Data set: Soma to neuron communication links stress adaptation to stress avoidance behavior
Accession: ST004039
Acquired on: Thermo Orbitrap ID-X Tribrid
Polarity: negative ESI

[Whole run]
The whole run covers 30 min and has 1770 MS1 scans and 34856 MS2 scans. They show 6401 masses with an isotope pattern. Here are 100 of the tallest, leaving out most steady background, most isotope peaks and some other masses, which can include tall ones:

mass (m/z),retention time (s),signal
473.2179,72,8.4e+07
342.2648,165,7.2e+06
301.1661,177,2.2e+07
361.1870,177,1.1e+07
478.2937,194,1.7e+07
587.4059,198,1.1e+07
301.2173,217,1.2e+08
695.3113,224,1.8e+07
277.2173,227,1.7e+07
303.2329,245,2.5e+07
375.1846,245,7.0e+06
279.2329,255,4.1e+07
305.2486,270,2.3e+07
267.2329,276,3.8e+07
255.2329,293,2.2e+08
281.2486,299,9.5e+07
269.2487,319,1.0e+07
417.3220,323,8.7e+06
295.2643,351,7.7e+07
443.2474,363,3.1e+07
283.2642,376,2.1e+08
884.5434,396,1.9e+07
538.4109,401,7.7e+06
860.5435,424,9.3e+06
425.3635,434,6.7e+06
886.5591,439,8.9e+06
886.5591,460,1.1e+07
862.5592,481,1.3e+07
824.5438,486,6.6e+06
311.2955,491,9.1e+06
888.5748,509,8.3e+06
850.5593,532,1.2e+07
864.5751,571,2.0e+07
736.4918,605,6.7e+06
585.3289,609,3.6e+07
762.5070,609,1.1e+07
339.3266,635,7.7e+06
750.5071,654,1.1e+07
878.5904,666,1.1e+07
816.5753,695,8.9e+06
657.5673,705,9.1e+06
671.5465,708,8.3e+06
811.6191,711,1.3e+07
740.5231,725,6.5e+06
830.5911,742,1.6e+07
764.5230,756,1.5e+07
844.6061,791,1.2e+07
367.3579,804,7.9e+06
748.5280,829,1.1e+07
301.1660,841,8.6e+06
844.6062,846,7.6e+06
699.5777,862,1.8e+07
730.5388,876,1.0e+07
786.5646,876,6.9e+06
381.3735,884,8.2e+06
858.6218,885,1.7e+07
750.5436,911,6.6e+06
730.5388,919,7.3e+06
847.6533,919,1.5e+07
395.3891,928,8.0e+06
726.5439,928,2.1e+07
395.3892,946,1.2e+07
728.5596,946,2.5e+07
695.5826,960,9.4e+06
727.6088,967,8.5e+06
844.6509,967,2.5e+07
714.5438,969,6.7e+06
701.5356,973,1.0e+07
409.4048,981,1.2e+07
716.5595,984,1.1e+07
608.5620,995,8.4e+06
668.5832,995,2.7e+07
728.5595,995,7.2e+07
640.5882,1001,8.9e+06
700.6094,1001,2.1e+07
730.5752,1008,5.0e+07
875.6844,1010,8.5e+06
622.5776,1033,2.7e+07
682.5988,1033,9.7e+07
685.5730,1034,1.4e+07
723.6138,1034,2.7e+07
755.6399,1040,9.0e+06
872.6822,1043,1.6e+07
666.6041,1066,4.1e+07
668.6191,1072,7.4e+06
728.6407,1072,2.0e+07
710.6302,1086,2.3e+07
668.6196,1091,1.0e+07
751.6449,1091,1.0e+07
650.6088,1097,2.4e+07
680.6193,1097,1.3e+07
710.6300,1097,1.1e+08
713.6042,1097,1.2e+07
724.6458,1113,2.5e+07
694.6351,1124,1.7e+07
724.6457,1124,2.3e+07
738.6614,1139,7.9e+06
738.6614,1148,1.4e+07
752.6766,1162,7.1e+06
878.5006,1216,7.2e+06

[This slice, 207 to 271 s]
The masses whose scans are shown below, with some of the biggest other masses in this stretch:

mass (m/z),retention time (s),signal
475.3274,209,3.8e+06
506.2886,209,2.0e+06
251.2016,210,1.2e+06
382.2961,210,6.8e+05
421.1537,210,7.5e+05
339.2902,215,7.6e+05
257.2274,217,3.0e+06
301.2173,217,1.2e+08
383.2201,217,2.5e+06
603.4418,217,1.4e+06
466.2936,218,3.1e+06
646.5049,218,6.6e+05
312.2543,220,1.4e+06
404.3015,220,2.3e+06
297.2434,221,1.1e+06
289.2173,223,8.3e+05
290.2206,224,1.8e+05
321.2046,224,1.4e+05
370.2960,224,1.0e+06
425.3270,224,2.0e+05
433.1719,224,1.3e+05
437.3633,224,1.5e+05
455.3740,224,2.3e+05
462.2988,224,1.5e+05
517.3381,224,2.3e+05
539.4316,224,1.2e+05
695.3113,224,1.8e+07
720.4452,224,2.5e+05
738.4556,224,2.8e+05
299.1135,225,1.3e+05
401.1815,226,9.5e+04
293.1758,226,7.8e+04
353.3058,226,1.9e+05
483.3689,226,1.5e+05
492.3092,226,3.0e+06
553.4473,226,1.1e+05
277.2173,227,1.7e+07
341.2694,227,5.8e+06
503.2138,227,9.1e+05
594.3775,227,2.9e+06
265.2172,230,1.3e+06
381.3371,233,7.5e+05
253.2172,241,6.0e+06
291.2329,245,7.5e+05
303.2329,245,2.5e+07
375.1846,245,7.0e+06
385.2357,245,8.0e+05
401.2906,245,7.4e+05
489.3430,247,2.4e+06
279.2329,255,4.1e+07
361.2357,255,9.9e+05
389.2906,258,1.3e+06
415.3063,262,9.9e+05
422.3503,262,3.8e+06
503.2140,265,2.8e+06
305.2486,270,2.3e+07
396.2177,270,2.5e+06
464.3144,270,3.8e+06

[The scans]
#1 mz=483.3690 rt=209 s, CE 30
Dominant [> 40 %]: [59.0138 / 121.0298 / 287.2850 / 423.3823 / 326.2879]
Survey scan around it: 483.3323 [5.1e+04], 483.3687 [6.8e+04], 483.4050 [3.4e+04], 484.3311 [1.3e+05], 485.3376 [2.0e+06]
Best ion formula, uncertain: C28H51O6-. Another ion of the same compound would help confirm this. The spectrum may be mixed.

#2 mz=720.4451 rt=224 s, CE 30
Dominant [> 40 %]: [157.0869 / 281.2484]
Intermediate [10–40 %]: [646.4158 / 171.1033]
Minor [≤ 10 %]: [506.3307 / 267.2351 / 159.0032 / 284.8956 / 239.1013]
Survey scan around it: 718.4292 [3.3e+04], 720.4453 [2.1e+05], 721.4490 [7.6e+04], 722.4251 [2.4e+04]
Assigned product ions: 281.2484 C18H33O2-, 171.1033 C9H15O3-, 157.0869 C8H13O3-. Tentatively the lipid PC 26:2;O (C34H64NO9P, [M+CH3COO]-).

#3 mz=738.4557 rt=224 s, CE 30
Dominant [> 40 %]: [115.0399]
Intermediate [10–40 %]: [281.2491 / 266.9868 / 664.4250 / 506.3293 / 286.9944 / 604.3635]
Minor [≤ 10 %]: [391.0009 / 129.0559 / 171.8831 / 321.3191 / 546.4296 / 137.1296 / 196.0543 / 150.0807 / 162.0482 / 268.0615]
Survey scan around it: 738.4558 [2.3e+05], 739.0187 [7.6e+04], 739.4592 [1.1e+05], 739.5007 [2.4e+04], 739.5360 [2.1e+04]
Best ion formula, uncertain: C36H69NO12P-. Another ion of the same compound would help confirm this.

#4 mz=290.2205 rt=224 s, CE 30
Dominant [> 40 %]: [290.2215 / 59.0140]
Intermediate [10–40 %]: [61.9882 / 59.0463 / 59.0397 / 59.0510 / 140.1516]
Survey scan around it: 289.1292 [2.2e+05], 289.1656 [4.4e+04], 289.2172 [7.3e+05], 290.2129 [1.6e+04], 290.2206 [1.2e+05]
Best ion formula, uncertain: C19H29O2-. What was isolated is the M+1 isotope of that ion.

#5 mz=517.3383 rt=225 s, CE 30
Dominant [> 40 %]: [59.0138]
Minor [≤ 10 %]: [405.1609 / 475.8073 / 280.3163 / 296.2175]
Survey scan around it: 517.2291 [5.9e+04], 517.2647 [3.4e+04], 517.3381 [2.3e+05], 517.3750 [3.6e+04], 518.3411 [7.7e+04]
Formula candidates: C27H49O9- 0.38. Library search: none.

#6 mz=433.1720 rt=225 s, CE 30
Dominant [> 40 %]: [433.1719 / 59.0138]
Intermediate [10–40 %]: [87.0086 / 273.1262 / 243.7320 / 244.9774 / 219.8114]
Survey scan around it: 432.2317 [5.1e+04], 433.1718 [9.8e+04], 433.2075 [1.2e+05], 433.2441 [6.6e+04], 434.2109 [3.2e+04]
Best ion formula, uncertain: C19H29O11-. This scan alone may not settle the call. The spectrum may be mixed.

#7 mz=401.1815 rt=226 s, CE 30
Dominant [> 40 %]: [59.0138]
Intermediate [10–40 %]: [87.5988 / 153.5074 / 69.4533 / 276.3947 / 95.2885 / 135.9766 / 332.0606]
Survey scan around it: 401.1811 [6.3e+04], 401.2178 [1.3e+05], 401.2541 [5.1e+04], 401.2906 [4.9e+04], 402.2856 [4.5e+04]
The ion is C19H29O9-. This scan alone may not settle the call. Much of the strong signal is not assigned to this ion. The spectrum may be mixed.

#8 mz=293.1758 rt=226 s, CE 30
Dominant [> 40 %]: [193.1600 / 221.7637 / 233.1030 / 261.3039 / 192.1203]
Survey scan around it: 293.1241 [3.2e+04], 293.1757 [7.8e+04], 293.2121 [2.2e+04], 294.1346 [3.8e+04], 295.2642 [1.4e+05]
Best ion formula, uncertain: C17H25O4-. Much of the strong signal is not assigned to this ion.

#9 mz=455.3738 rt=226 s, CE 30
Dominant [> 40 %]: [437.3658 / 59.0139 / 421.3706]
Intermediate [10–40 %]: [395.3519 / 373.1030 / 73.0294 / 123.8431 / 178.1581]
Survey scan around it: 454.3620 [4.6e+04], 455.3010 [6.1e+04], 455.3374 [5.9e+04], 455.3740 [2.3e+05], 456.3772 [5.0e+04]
The ion is C27H51O5-.

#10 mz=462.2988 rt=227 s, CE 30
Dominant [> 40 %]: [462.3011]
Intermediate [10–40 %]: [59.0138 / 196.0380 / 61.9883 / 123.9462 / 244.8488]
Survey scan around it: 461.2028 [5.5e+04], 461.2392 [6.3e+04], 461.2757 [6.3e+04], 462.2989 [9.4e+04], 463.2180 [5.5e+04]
The ion is C23H45NO6P-. Likely class: Glycerophospholipids. This scan alone may not settle the call.

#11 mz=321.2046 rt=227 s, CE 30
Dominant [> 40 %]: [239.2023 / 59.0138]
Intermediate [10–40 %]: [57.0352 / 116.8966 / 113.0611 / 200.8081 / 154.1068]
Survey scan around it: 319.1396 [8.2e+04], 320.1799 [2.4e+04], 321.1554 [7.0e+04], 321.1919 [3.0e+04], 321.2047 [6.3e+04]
C17H30NaO4-; most likely C16H30O2 as [M-H+HCOONa]-. No structure assigned. Another ion of the same compound would help confirm this. The spectrum may be mixed.

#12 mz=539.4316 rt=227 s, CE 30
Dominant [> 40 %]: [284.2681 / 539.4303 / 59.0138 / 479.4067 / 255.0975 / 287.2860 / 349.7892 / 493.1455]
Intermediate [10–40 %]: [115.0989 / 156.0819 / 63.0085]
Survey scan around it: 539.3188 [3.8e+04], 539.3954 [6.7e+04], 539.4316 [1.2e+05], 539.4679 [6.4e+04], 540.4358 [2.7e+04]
Best ion formula, uncertain: C32H59O6-. This scan alone may not settle the call. Much of the strong signal is not assigned to this ion. The spectrum may be mixed.

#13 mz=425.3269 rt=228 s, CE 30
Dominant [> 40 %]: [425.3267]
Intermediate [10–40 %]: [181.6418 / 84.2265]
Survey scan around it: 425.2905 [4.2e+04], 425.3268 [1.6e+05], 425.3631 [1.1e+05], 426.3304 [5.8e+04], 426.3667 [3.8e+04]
Best ion formula, uncertain: C25H45O5-. This scan alone may not settle the call. The spectrum may be mixed.

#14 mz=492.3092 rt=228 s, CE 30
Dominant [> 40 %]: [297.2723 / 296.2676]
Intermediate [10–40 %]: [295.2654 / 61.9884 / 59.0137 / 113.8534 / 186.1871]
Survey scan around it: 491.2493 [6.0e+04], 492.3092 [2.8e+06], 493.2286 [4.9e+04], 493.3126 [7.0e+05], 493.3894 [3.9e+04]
Assigned product ions: 186.1871 C11H24NO-, 59.0137 C2H3O2-. Best ion formula, uncertain: C24H47NO7P-.

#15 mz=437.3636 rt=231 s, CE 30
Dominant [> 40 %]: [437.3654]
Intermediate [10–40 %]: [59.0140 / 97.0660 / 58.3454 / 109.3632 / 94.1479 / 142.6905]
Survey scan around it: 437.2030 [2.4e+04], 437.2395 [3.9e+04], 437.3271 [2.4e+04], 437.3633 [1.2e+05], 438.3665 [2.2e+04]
Best ion formula, uncertain: C27H49O4-. This scan alone may not settle the call. The spectrum may be mixed.

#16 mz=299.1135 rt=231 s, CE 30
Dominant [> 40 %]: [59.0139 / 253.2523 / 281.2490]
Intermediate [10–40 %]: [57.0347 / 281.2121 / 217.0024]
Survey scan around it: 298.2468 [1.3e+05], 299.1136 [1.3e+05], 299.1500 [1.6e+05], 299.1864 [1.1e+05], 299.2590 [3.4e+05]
Best ion formula, uncertain: C14H19O7-. This scan alone may not settle the call. The spectrum may be mixed.

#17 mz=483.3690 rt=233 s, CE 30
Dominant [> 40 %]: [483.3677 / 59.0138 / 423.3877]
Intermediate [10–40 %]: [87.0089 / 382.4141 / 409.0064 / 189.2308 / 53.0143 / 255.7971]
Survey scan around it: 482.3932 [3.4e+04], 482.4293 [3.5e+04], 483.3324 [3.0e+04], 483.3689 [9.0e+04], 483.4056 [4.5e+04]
Best ion formula, uncertain: C28H51O6-. Another ion of the same compound would help confirm this. The spectrum may be mixed.

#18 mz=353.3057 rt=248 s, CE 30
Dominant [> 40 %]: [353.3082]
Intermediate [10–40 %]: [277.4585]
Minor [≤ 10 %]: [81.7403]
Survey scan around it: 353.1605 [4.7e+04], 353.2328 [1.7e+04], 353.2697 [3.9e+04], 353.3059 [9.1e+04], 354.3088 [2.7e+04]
Best ion formula, uncertain: C22H41O3-. This scan alone may not settle the call. The spectrum may be mixed.

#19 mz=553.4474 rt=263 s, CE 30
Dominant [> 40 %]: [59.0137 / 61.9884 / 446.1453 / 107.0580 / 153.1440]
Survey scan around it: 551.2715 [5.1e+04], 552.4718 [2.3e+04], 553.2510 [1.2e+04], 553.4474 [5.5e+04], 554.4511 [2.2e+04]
Best ion formula, uncertain: C33H61O6-. This scan alone may not settle the call. Much of the strong signal is not assigned to this ion.

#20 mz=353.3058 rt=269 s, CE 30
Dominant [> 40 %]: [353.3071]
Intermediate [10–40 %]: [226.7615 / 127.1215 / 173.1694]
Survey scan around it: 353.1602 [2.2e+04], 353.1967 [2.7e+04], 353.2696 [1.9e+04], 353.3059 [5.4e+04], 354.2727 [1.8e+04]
Best ion formula, uncertain: C22H41O3-. This scan alone may not settle the call. The spectrum may be mixed.

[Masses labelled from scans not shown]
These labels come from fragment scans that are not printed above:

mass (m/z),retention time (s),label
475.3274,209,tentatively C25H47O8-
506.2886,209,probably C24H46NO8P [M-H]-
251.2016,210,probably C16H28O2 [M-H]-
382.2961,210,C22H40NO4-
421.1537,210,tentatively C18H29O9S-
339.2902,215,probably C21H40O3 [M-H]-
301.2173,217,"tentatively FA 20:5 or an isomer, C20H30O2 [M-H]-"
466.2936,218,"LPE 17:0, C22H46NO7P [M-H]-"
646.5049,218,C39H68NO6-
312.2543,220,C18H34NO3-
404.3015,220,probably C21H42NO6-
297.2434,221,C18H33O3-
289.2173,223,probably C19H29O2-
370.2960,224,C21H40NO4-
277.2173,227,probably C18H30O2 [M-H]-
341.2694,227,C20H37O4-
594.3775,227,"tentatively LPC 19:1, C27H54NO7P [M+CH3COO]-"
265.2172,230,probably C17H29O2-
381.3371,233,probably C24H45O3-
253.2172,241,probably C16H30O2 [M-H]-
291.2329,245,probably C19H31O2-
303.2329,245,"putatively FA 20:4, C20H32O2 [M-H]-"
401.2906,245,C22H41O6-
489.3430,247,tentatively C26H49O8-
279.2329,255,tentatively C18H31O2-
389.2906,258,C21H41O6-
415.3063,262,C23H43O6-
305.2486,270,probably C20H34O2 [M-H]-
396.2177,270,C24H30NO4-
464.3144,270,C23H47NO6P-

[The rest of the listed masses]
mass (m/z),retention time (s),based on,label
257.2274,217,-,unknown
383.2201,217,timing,probably [M-H+CH3COONa]- of the molecule that gives 301.2173 (tentatively FA 20:5 or an isomer)
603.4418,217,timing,probably [2M-H]- of the molecule that gives 301.2173 (tentatively FA 20:5 or an isomer)
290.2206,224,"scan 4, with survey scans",probably an isotope peak of 289.2173
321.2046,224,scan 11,probably C16H30O2 [M-H+HCOONa]- (the spectrum may be mixed)
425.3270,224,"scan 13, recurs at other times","tentatively C25H45O5- (the spectrum may be mixed) (perhaps background, or a peak's tail)"
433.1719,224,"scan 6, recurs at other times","tentatively C19H29O11- (the spectrum may be mixed) (perhaps background, or a peak's tail)"
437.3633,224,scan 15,tentatively C27H49O4- (the spectrum may be mixed)
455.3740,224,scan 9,probably C27H51O5-
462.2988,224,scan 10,probably C23H45NO6P-
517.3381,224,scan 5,unknown
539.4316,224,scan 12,tentatively C32H59O6- (the spectrum may be mixed)
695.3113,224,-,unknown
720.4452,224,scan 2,"tentatively PC 26:2;O, C34H64NO9P [M+CH3COO]-"
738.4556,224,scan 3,tentatively C36H69NO12P-
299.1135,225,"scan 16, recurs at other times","tentatively C14H19O7- (the spectrum may be mixed) (perhaps background, or a peak's tail)"
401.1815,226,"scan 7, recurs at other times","probably C19H29O9- (the spectrum may be mixed) (perhaps background, or a peak's tail)"
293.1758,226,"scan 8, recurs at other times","tentatively C17H25O4- (the spectrum may be mixed) (perhaps background, or a peak's tail)"
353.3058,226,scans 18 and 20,tentatively C22H41O3- (the spectrum may be mixed)
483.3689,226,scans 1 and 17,tentatively C28H51O6- (the spectrum may be mixed)
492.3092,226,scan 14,tentatively C24H47NO7P-
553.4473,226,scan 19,tentatively C33H61O6- (the spectrum may be mixed)
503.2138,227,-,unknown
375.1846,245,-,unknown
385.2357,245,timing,probably [M-H+CH3COONa]- of the molecule that gives 303.2329 (putatively FA 20:4)
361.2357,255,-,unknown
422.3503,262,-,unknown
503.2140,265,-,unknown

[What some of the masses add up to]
- At 217 s, 3 masses probably come from one molecule, tentatively FA 20:5 or an isomer (C20H30O2): 301.2173 [M-H]-, 383.2201 [M-H+CH3COONa]- and 603.4418 [2M-H]-.
- At 245 s, 2 masses probably come from one molecule, putatively FA 20:4 (C20H32O2): 303.2329 [M-H]- and 385.2357 [M-H+CH3COONa]-.